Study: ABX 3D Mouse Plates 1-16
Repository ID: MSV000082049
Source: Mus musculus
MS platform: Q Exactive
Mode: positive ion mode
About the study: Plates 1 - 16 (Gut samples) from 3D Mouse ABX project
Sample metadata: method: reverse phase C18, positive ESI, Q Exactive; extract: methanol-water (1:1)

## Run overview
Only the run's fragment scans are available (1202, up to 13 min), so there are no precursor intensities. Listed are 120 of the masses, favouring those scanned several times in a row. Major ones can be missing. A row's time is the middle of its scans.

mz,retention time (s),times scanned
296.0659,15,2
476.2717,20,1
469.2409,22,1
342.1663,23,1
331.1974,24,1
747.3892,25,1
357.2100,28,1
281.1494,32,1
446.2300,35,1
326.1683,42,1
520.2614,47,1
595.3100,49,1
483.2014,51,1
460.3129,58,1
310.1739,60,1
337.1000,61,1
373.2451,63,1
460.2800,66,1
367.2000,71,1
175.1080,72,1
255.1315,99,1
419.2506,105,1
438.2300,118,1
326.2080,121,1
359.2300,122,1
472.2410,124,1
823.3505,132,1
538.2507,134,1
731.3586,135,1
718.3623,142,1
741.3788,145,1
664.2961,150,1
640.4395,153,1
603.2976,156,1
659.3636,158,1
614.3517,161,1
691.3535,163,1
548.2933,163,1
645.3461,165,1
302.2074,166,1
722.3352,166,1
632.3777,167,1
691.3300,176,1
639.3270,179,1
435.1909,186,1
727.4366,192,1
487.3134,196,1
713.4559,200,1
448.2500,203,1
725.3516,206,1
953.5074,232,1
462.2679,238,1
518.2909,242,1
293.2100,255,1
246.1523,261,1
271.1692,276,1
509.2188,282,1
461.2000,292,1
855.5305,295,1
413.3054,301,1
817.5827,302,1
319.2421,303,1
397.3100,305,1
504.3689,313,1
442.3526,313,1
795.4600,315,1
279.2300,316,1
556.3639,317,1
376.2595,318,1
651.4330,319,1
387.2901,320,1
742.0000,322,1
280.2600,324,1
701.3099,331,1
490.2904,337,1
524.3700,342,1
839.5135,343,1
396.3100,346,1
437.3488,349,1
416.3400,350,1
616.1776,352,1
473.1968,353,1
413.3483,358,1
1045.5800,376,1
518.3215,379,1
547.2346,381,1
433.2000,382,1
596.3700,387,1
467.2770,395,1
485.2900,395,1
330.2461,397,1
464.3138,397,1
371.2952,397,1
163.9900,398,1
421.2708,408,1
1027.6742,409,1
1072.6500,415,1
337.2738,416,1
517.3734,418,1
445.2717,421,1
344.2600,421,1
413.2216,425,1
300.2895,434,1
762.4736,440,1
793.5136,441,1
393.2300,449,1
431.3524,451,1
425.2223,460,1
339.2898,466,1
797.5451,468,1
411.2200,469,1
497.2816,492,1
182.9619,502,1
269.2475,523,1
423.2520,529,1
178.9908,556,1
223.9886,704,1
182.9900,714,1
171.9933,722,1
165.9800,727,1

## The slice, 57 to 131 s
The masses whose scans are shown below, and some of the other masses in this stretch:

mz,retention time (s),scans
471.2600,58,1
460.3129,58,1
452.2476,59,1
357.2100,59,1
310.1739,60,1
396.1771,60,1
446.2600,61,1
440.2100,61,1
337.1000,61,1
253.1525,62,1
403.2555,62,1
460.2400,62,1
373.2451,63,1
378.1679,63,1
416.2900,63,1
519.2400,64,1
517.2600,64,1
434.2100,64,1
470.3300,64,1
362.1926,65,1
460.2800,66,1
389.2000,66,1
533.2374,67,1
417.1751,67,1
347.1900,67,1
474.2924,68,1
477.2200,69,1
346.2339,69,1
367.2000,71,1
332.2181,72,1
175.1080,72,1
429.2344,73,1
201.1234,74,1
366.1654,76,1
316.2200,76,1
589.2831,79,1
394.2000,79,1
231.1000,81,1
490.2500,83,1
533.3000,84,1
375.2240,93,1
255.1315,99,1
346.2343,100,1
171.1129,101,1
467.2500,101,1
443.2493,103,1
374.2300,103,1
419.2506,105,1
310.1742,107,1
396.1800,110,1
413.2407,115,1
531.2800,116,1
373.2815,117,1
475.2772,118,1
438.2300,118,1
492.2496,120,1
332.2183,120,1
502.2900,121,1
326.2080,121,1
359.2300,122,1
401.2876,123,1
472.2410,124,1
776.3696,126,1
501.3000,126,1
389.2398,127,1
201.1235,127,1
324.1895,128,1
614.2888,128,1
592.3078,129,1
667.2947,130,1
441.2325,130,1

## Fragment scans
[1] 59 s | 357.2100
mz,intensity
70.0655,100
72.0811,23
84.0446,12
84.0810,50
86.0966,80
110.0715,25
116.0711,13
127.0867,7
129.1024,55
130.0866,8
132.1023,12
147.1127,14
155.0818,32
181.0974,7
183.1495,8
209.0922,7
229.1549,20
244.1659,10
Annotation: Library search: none. Formula: undetermined. Low-mass fragments fit 155.0818 C7H11N2O2+, 147.1127 C6H15N2O2+, 132.1023 C6H14NO2+, 130.0866 C6H12NO2+, 127.0867 C6H11N2O+, 116.0711 C5H10NO2+, 110.0715 C5H8N3+, 86.0966 C5H12N+, 84.0810 C5H10N+, 84.0446 C4H6NO+, 72.0811 C4H10N+, 70.0655 C4H8N+. Often a marker: 110.0715 (histidine immonium), 86.0966 (leucine or isoleucine immonium), 84.0810 (lysine or pipecolate immonium); isomers are possible.

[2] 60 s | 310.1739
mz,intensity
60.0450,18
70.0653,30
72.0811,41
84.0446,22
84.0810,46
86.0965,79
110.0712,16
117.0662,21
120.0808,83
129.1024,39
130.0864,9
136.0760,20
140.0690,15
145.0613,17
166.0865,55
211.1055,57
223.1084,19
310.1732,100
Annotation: Ion C13H25N3NaO4+, likely [M+Na]+ of C13H25N3O4; structure open. (p = 0.74).
Assigned peaks: 60.0450 = C2H6NO+; 70.0653 = C4H8N+; 72.0811 = C4H10N+; 84.0446 = C4H6NO+; 84.0810 = C5H10N+; 86.0965 = C5H12N+; 110.0712 = C5H8N3+; 117.0662 = C4H9N2O2+; 120.0808 = C8H10N+; 130.0864 = C6H12NO2+; 136.0760 = C8H10NO+; 140.0690 = C5H11NNaO2+; 145.0613 = C5H9N2O3+; 166.0865 = C9H12NO2+; 211.1055 = C8H16N2NaO3+; 223.1084 = C11H15N2O3+; 310.1732 = C13H25N3NaO4+ precursor

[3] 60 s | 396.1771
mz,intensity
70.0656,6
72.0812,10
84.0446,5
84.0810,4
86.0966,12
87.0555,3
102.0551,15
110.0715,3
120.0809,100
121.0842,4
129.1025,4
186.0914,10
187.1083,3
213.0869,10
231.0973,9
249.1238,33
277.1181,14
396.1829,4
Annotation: [M+H]+ of C18H25N3O7; a weak lead is Phe-Glu-Thr, CC(O)C(NC(=O)C(CCC(=O)O)NC(=O)C(N)Cc1ccccc1)C(=O)O or something close to it. (p = 0.52).
Candidates for C18H25N3O7 [M+H]+, with the chance of each: 40% Phe-Glu-Thr, CC(O)C(NC(=O)C(CCC(=O)O)NC(=O)C(N)Cc1ccccc1)C(=O)O; 20% Glu-Phe-Thr, CC(O)C(NC(=O)C(Cc1ccccc1)NC(=O)C(N)CCC(=O)O)C(=O)O; 40% other
Assigned peaks: 70.0656 = C4H8N+; 72.0812 = C4H10N+; 84.0446 = C4H6NO+; 84.0810 = C5H10N+; 86.0966 = C5H12N+; 102.0551 = C4H8NO2+; 120.0809 = C8H10N+; 186.0914 = C12H12NO+; 213.0869 = C9H13N2O4+; 231.0973 = C9H15N2O5+; 249.1238 = C13H17N2O3+; 277.1181 = C14H17N2O4+

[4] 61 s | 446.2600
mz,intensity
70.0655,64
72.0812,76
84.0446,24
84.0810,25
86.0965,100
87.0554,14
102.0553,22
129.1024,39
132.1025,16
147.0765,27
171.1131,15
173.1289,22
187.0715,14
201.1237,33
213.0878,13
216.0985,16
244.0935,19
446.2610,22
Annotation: Ion C19H36N5O7+, likely [M+H]+ of C19H35N5O7; structure open. A better scan would help confirm this. (p = 0.91).
Candidates for C19H35N5O7 [M+H]+, with the chance of each: 9% CC(C)CC(NC(=O)C(CO)NC(=O)C(CCC(N)=O)NC(=O)C(N)C(C)C)C(=O)O (in silico); 5% CCC(C)C(NC(=O)C(CO)NC(=O)C(CCC(N)=O)NC(=O)C(N)C(C)C)C(=O)O (in silico); 86% other
Assigned peaks: 70.0655 = C4H8N+; 72.0812 = C4H10N+; 84.0446 = C4H6NO+; 84.0810 = C5H10N+; 86.0965 = C5H12N+; 87.0554 = C3H7N2O+; 102.0553 = C4H8NO2+; 132.1025 = C6H14NO2+; 147.0765 = C5H11N2O3+; 171.1131 = C8H15N2O2+; 173.1289 = C8H17N2O2+; 187.0715 = C7H11N2O4+; 201.1237 = C9H17N2O3+; 213.0878 = C9H13N2O4+; 216.0985 = C8H14N3O4+; 244.0935 = C9H14N3O5+; 446.2610 = C19H36N5O7+ precursor

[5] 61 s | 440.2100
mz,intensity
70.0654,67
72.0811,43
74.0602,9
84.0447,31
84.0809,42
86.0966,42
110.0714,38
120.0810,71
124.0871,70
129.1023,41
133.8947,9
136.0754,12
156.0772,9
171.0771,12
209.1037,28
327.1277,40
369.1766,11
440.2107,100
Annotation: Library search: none. Formula: undetermined. Low-mass fragments fit 171.0771 C7H11N2O3+, 156.0772 C6H10N3O2+, 124.0871 C6H10N3+, 120.0810 C8H10N+, 110.0714 C5H8N3+, 86.0966 C5H12N+, 84.0809 C5H10N+, 84.0447 C4H6NO+, 74.0602 C3H8NO+, 72.0811 C4H10N+, 70.0654 C4H8N+. Often a marker: 120.0810 (phenylalanine immonium), 110.0714 (histidine immonium), 86.0966 (leucine or isoleucine immonium); isomers are possible.

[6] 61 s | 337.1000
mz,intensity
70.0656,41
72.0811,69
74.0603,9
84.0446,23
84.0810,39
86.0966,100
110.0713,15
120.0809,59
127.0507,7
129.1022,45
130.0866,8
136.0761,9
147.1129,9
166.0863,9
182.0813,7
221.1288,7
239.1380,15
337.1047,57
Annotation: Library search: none. Formula: undetermined. Low-mass fragments fit 147.1129 C6H15N2O2+, 136.0761 C8H10NO+, 130.0866 C6H12NO2+, 127.0507 C5H7N2O2+, 120.0809 C8H10N+, 110.0713 C5H8N3+, 86.0966 C5H12N+, 84.0810 C5H10N+, 84.0446 C4H6NO+, 74.0603 C3H8NO+, 72.0811 C4H10N+, 70.0656 C4H8N+. Often a marker: 120.0809 (phenylalanine immonium), 110.0713 (histidine immonium), 86.0966 (leucine or isoleucine immonium); isomers are possible.

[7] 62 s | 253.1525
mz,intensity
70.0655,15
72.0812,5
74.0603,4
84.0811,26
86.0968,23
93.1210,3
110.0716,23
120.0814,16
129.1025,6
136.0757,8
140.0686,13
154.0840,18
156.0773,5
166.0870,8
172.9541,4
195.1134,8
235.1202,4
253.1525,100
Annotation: Ion C11H22N2NaO3+, likely [M+Na]+ of C11H22N2O3; structure open. (p = 0.89). Class: Carboxylic acids and derivatives.
Assigned peaks: 70.0655 = C4H8N+; 72.0812 = C4H10N+; 74.0603 = C3H8NO+; 84.0811 = C5H10N+; 86.0968 = C5H12N+; 120.0814 = C8H10N+; 136.0757 = C8H10NO+; 140.0686 = C5H11NNaO2+; 154.0840 = C6H13NNaO2+; 166.0870 = C9H12NO2+; 253.1525 = C11H22N2NaO3+ precursor

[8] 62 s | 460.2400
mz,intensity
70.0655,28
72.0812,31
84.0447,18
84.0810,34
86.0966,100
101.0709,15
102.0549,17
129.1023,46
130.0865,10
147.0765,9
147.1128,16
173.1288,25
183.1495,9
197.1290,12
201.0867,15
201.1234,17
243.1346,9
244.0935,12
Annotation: Ion C19H34N5O8+, likely [M+H]+ of C19H33N5O8; structure open. (p = 0.87).
Assigned peaks: 70.0655 = C4H8N+; 72.0812 = C4H10N+; 84.0447 = C4H6NO+; 84.0810 = C5H10N+; 86.0966 = C5H12N+; 101.0709 = C4H9N2O+; 102.0549 = C4H8NO2+; 130.0865 = C6H12NO2+; 147.0765 = C5H11N2O3+; 147.1128 = C6H15N2O2+; 173.1288 = C8H17N2O2+; 183.1495 = C10H19N2O+; 197.1290 = C10H17N2O2+; 201.0867 = C8H13N2O4+; 201.1234 = C9H17N2O3+; 243.1346 = C11H19N2O4+; 244.0935 = C9H14N3O5+

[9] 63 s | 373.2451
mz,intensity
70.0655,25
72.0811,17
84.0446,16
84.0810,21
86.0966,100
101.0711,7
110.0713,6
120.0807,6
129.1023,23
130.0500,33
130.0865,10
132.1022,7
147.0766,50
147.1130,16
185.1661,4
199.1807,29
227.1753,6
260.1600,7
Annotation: [M+H]+ of C17H32N4O5; a weak lead is Ile-Ile-Gln, CCC(C)C(N)C(=O)NC(C(=O)NC(CCC(N)=O)C(=O)O)C(C)CC or something close to it. (p = 0.52).
Candidates for C17H32N4O5 [M+H]+, with the chance of each: 16% Ile-Ile-Gln, CCC(C)C(N)C(=O)NC(C(=O)NC(CCC(N)=O)C(=O)O)C(C)CC; 5% Ile-Leu-Gln, CCC(C)C(N)C(=O)NC(CC(C)C)C(=O)NC(CCC(N)=O)C(=O)O; 4% Leu-Ile-Gln, CCC(C)C(NC(=O)C(N)CC(C)C)C(=O)NC(CCC(N)=O)C(=O)O; 4% Leu-Leu-Gln, CC(C)CC(N)C(=O)NC(CC(C)C)C(=O)NC(CCC(N)=O)C(=O)O; 71% other
Assigned peaks: 70.0655 = C4H8N+; 72.0811 = C4H10N+; 84.0446 = C4H6NO+; 84.0810 = C5H10N+; 86.0966 = C5H12N+; 101.0711 = C4H9N2O+; 110.0713 = C5H8N3+; 120.0807 = C8H10N+; 130.0500 = C5H8NO3+; 130.0865 = C6H12NO2+; 132.1022 = C6H14NO2+; 147.0766 = C5H11N2O3+; 147.1130 = C6H15N2O2+; 199.1807 = C11H23N2O+; 227.1753 = C12H23N2O2+; 260.1600 = C11H22N3O4+

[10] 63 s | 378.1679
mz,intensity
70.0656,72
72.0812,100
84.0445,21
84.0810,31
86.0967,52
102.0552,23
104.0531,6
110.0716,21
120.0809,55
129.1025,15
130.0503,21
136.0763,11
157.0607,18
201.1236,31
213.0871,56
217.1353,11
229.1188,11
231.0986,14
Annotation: Comes out with scan 3, and together they fit one molecule, C18H25N3O7, as [M+H]+ there and [M+H-H2O]+ here. Going by this scan only: Ion formula probably C15H28N3O6S+. (p = 0.69).
Assigned peaks: 70.0656 = C4H8N+; 72.0812 = C4H10N+; 84.0445 = C4H6NO+; 84.0810 = C5H10N+; 86.0967 = C5H12N+; 102.0552 = C4H8NO2+; 104.0531 = C4H10NS+; 110.0716 = C5H8N3+; 120.0809 = C8H10N+; 130.0503 = C5H8NO3+; 136.0763 = C8H10NO+; 157.0607 = C6H9N2O3+; 201.1236 = C9H17N2O3+; 213.0871 = C9H13N2O4+; 229.1188 = C10H17N2O4+; 231.0986 = C9H15N2O5+

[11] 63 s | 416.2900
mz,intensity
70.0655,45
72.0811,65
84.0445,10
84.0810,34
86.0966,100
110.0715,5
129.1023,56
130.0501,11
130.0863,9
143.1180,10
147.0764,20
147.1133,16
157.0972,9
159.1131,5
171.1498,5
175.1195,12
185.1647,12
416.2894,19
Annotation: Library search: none. Tentative formulas, best first: C24H38N3O3+ 0.27. Low-mass fragments fit 157.0972 C7H13N2O2+, 147.1133 C6H15N2O2+, 147.0764 C5H11N2O3+, 143.1180 C7H15N2O+, 130.0863 C6H12NO2+, 130.0501 C5H8NO3+, 110.0715 C5H8N3+, 86.0966 C5H12N+, 84.0810 C5H10N+, 84.0445 C4H6NO+, 72.0811 C4H10N+, 70.0655 C4H8N+. Often a marker: 86.0966 (leucine or isoleucine immonium), 84.0810 (lysine or pipecolate immonium), 70.0655 (proline immonium); isomers are possible.

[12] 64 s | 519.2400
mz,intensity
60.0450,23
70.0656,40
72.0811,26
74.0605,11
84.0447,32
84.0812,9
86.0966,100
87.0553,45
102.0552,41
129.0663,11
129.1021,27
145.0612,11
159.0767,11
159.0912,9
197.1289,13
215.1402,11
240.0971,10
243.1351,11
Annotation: Ion formula probably C23H36N4NaO8+. This ion alone may not settle the call. (p = 0.61).
Assigned peaks: 60.0450 = C2H6NO+; 70.0656 = C4H8N+; 72.0811 = C4H10N+; 74.0605 = C3H8NO+; 84.0447 = C4H6NO+; 84.0812 = C5H10N+; 86.0966 = C5H12N+; 87.0553 = C3H7N2O+; 102.0552 = C4H8NO2+; 129.0663 = C5H9N2O2+; 145.0612 = C5H9N2O3+; 159.0767 = C6H11N2O3+; 159.0912 = C10H11N2+; 197.1289 = C10H17N2O2+

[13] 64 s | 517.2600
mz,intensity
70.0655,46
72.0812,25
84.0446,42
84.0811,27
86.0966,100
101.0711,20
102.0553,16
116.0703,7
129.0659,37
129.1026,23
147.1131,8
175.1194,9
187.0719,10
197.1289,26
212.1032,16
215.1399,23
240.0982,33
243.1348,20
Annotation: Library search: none. Formula: undetermined. Low-mass fragments fit 147.1131 C6H15N2O2+, 129.0659 C5H9N2O2+, 116.0703 C5H10NO2+, 102.0553 C4H8NO2+, 101.0711 C4H9N2O+, 86.0966 C5H12N+, 84.0811 C5H10N+, 84.0446 C4H6NO+, 72.0812 C4H10N+, 70.0655 C4H8N+. Often a marker: 86.0966 (leucine or isoleucine immonium), 84.0811 (lysine or pipecolate immonium), 84.0446 (glutamate or glutamine fragment); isomers are possible.

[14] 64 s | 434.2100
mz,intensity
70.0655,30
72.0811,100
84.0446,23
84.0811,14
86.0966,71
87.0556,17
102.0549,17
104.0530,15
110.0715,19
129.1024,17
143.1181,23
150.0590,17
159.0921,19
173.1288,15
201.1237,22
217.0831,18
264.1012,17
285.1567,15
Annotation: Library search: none. Formula: undetermined. Low-mass fragments fit 173.1288 C8H17N2O2+, 159.0921 C10H11N2+, 143.1181 C7H15N2O+, 110.0715 C5H8N3+, 102.0549 C4H8NO2+, 87.0556 C3H7N2O+, 86.0966 C5H12N+, 84.0811 C5H10N+, 84.0446 C4H6NO+, 72.0811 C4H10N+, 70.0655 C4H8N+. Often a marker: 159.0921 (tryptophan immonium), 110.0715 (histidine immonium), 86.0966 (leucine or isoleucine immonium); isomers are possible.

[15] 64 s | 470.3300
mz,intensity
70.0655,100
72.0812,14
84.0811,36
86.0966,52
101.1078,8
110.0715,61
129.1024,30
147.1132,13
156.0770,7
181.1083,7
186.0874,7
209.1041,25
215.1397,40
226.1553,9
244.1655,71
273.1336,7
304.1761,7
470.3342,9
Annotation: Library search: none. Formula: undetermined. Low-mass fragments fit 156.0770 C6H10N3O2+, 147.1132 C6H15N2O2+, 110.0715 C5H8N3+, 101.1078 C5H13N2+, 86.0966 C5H12N+, 84.0811 C5H10N+, 72.0812 C4H10N+, 70.0655 C4H8N+. Often a marker: 110.0715 (histidine immonium), 86.0966 (leucine or isoleucine immonium), 84.0811 (lysine or pipecolate immonium); isomers are possible.

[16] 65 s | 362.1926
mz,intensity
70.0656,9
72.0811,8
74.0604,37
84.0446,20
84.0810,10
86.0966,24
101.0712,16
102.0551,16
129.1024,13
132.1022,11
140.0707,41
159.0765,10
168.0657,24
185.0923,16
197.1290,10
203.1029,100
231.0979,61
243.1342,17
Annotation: Ion C15H28N3O7+, likely [M+H]+ of C15H27N3O7; structure open. (p = 1.00).
Candidates for C15H27N3O7 [M+H]+, with the chance of each: 25% Thr-Glu-Leu, CC(C)CC(NC(=O)C(CCC(=O)O)NC(=O)C(N)C(C)O)C(=O)O; 9% Thr-Glu-Ile, CCC(C)C(NC(=O)C(CCC(=O)O)NC(=O)C(N)C(C)O)C(=O)O; 66% other
Assigned peaks: 70.0656 = C4H8N+; 72.0811 = C4H10N+; 74.0604 = C3H8NO+; 84.0446 = C4H6NO+; 84.0810 = C5H10N+; 86.0966 = C5H12N+; 101.0712 = C4H9N2O+; 102.0551 = C4H8NO2+; 132.1022 = C6H14NO2+; 140.0707 = C7H10NO2+; 159.0765 = C6H11N2O3+; 168.0657 = C8H10NO3+; 185.0923 = C8H13N2O3+; 197.1290 = C10H17N2O2+; 203.1029 = C8H15N2O4+; 231.0979 = C9H15N2O5+; 243.1342 = C11H19N2O4+

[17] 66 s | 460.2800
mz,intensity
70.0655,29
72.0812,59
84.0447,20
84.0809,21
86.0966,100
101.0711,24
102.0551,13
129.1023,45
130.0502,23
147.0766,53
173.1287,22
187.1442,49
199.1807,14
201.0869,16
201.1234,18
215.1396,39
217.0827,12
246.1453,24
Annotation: Ion formula probably C21H44NNaO6P+. The call may need more than this one scan.

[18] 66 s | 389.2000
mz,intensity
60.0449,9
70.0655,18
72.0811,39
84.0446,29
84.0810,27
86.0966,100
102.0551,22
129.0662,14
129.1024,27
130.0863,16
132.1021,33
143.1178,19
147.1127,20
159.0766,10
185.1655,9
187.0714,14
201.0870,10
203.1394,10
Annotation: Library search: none. Formula: undetermined. Low-mass fragments fit 159.0766 C6H11N2O3+, 147.1127 C6H15N2O2+, 132.1021 C6H14NO2+, 130.0863 C6H12NO2+, 129.0662 C5H9N2O2+, 102.0551 C4H8NO2+, 86.0966 C5H12N+, 84.0810 C5H10N+, 84.0446 C4H6NO+, 72.0811 C4H10N+, 70.0655 C4H8N+, 60.0449 C2H6NO+. Often a marker: 86.0966 (leucine or isoleucine immonium), 84.0810 (lysine or pipecolate immonium), 84.0446 (glutamate or glutamine fragment); isomers are possible.

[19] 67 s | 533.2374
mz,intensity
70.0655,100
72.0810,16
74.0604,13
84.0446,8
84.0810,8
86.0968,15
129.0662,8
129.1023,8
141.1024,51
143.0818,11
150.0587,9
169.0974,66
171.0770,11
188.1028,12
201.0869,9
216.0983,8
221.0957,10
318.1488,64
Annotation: Ion C21H37N6O8S+, likely [M+H]+ of C21H36N6O8S; structure open. (p = 0.76).
Candidates for C21H36N6O8S [M+H]+, with the chance of each: 11% CSCCC(NC(=O)C(C)NC(=O)C1CCCN1C(=O)C(NC(=O)C(N)CC(N)=O)C(C)O)C(=O)O (in silico); 89% other
Assigned peaks: 70.0655 = C4H8N+; 72.0810 = C4H10N+; 74.0604 = C3H8NO+; 84.0446 = C4H6NO+; 84.0810 = C5H10N+; 86.0968 = C5H12N+; 129.0662 = C5H9N2O2+; 141.1024 = C7H13N2O+; 143.0818 = C6H11N2O2+; 150.0587 = C5H12NO2S+; 169.0974 = C8H13N2O2+; 171.0770 = C7H11N2O3+; 188.1028 = C7H14N3O3+; 201.0869 = C8H13N2O4+; 216.0983 = C8H14N3O4+; 318.1488 = C13H24N3O4S+

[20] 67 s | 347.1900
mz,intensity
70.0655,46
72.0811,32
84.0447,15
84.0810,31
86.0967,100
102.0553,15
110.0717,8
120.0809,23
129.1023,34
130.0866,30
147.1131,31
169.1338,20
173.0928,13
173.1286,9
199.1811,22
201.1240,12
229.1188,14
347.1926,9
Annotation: Ion formula probably C14H27N4O6+. (p = 0.71).
Assigned peaks: 70.0655 = C4H8N+; 72.0811 = C4H10N+; 84.0447 = C4H6NO+; 84.0810 = C5H10N+; 86.0967 = C5H12N+; 102.0553 = C4H8NO2+; 110.0717 = C5H8N3+; 120.0809 = C8H10N+; 130.0866 = C6H12NO2+; 147.1131 = C6H15N2O2+; 169.1338 = C9H17N2O+; 173.0928 = C7H13N2O3+; 173.1286 = C8H17N2O2+; 199.1811 = C11H23N2O+; 201.1240 = C9H17N2O3+; 229.1188 = C10H17N2O4+; 347.1926 = C14H27N4O6+ precursor

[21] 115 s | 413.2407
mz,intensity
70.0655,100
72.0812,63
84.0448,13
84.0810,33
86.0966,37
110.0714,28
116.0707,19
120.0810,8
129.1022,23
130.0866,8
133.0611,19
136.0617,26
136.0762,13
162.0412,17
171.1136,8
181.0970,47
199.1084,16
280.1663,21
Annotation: Ion C19H33N4O6+, likely [M+H]+ of C19H32N4O6; structure open. (p = 0.70).
Candidates for C19H32N4O6 [M+H]+, with the chance of each: 13% CC(C)C(NC(=O)C(NC(=O)C1CCCN1)C(C)O)C(=O)N1CCCC1C(=O)O (in silico); 87% other
Assigned peaks: 70.0655 = C4H8N+; 72.0812 = C4H10N+; 84.0448 = C4H6NO+; 84.0810 = C5H10N+; 86.0966 = C5H12N+; 110.0714 = C5H8N3+; 116.0707 = C5H10NO2+; 120.0810 = C8H10N+; 130.0866 = C6H12NO2+; 133.0611 = C4H9N2O3+; 136.0762 = C8H10NO+; 171.1136 = C8H15N2O2+; 181.0970 = C9H13N2O2+; 199.1084 = C9H15N2O3+; 280.1663 = C14H22N3O3+

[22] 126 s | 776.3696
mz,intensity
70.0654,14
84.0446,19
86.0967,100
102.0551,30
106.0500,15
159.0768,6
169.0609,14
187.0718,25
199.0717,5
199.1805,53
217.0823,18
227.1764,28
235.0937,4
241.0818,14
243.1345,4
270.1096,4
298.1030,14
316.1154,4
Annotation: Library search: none. Formula: undetermined. Low-mass fragments fit 169.0609 C7H9N2O3+, 159.0768 C6H11N2O3+, 106.0500 C3H8NO3+, 102.0551 C4H8NO2+, 86.0967 C5H12N+, 84.0446 C4H6NO+, 70.0654 C4H8N+. Often a marker: 86.0967 (leucine or isoleucine immonium), 84.0446 (glutamate or glutamine fragment); isomers are possible.

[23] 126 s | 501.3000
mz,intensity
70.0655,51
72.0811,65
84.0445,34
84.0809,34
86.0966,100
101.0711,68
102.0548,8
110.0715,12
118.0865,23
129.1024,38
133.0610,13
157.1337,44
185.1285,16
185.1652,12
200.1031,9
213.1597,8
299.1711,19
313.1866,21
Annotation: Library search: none. Formula: undetermined. Low-mass fragments fit 157.1337 C8H17N2O+, 118.0865 C5H12NO2+, 110.0715 C5H8N3+, 102.0548 C4H8NO2+, 101.0711 C4H9N2O+, 86.0966 C5H12N+, 84.0809 C5H10N+, 84.0445 C4H6NO+, 72.0811 C4H10N+, 70.0655 C4H8N+. Often a marker: 86.0966 (leucine or isoleucine immonium), 84.0809 (lysine or pipecolate immonium), 84.0445 (glutamate or glutamine fragment); isomers are possible.

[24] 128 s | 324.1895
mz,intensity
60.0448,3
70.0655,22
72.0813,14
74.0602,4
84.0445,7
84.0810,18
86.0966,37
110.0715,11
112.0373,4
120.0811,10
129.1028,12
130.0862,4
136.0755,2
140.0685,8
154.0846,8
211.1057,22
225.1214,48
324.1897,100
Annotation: Ion C14H27N3NaO4+, likely [M+Na]+ of C14H27N3O4; structure open. (p = 0.80).
Assigned peaks: 60.0448 = C2H6NO+; 70.0655 = C4H8N+; 72.0813 = C4H10N+; 74.0602 = C3H8NO+; 84.0445 = C4H6NO+; 84.0810 = C5H10N+; 86.0966 = C5H12N+; 110.0715 = C5H8N3+; 112.0373 = C3H7NNaO2+; 120.0811 = C8H10N+; 130.0862 = C6H12NO2+; 136.0755 = C8H10NO+; 140.0685 = C5H11NNaO2+; 154.0846 = C6H13NNaO2+; 211.1057 = C8H16N2NaO3+; 225.1214 = C9H18N2NaO3+; 324.1897 = C14H27N3NaO4+ precursor

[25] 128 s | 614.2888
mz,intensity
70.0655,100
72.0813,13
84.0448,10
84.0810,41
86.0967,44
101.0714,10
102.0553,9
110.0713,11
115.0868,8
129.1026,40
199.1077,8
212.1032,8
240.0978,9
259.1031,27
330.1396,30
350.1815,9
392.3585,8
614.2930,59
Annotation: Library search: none. Tentative formulas, best first: C23H44N5O14+ 0.33. Low-mass fragments fit 115.0868 C5H11N2O+, 110.0713 C5H8N3+, 102.0553 C4H8NO2+, 101.0714 C4H9N2O+, 86.0967 C5H12N+, 84.0810 C5H10N+, 84.0448 C4H6NO+, 72.0813 C4H10N+, 70.0655 C4H8N+. Often a marker: 86.0967 (leucine or isoleucine immonium), 84.0810 (lysine or pipecolate immonium), 70.0655 (proline immonium); isomers are possible.

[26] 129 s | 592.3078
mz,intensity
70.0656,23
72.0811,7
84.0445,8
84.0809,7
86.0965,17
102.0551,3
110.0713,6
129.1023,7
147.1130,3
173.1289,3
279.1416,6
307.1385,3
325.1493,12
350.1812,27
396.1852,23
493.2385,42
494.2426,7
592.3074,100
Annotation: Ion formula probably C25H43N7NaO8+. (p = 0.59).
Assigned peaks: 70.0656 = C4H8N+; 72.0811 = C4H10N+; 84.0445 = C4H6NO+; 84.0809 = C5H10N+; 86.0965 = C5H12N+; 102.0551 = C4H8NO2+; 110.0713 = C5H8N3+; 147.1130 = C6H15N2O2+; 173.1289 = C8H17N2O2+; 279.1416 = C8H19N6O5+; 325.1493 = C12H22N4NaO5+; 493.2385 = C20H34N6NaO7+; 592.3074 = C25H43N7NaO8+ precursor

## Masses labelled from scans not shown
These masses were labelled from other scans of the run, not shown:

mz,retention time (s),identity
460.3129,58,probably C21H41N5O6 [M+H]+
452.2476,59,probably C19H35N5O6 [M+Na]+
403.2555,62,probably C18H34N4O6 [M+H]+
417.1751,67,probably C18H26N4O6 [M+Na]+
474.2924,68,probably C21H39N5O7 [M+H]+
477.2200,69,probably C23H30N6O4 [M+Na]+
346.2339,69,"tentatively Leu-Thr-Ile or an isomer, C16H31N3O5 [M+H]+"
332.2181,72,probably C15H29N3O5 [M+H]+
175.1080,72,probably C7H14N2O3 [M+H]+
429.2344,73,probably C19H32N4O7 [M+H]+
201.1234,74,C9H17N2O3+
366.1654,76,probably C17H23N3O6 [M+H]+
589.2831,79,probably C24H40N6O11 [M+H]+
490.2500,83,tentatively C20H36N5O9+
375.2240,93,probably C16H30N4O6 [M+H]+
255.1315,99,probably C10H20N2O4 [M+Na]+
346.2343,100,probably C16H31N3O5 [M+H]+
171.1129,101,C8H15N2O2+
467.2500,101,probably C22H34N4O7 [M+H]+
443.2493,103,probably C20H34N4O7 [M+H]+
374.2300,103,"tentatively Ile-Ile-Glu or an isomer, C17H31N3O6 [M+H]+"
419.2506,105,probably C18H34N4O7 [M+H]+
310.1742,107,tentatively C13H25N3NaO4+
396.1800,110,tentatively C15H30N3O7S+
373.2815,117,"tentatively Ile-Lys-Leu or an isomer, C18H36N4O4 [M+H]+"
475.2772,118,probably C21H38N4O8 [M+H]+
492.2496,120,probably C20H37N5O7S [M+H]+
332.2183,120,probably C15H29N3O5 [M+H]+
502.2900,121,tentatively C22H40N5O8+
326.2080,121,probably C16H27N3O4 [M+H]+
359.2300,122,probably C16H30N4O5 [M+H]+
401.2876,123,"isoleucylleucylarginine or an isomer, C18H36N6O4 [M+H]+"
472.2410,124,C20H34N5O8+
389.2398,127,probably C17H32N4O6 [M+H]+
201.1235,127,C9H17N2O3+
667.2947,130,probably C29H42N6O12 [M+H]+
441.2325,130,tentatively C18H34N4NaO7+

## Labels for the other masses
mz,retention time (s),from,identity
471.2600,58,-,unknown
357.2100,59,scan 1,unknown
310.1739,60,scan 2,probably C13H25N3O4 [M+Na]+
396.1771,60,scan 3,"tentatively Phe-Glu-Thr or an isomer, C18H25N3O7 [M+H]+"
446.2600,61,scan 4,probably C19H35N5O7 [M+H]+
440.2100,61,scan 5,unknown
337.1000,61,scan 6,unknown
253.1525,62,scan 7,probably C11H22N2O3 [M+Na]+
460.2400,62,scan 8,probably C19H33N5O8 [M+H]+
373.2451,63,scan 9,"tentatively Ile-Ile-Gln or an isomer, C17H32N4O5 [M+H]+"
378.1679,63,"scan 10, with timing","tentatively C15H28N3O6S+, though it may just be [M+H-H2O]+ of the molecule that gives 396.1771 (tentatively Phe-Glu-Thr or an isomer)"
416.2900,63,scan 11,unknown
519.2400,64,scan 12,tentatively C23H36N4NaO8+
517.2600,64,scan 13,unknown
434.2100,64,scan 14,unknown
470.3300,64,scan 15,unknown
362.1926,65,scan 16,probably C15H27N3O7 [M+H]+
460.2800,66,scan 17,tentatively C21H44NNaO6P+
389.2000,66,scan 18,unknown
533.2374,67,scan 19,probably C21H36N6O8S [M+H]+
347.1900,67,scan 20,tentatively C14H27N4O6+
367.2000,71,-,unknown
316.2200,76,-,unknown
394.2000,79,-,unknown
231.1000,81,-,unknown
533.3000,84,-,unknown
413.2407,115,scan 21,probably C19H32N4O6 [M+H]+
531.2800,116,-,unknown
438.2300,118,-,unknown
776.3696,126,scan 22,unknown
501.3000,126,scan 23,unknown
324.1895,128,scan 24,probably C14H27N3O4 [M+Na]+
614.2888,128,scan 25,unknown
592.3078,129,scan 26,tentatively C25H43N7NaO8+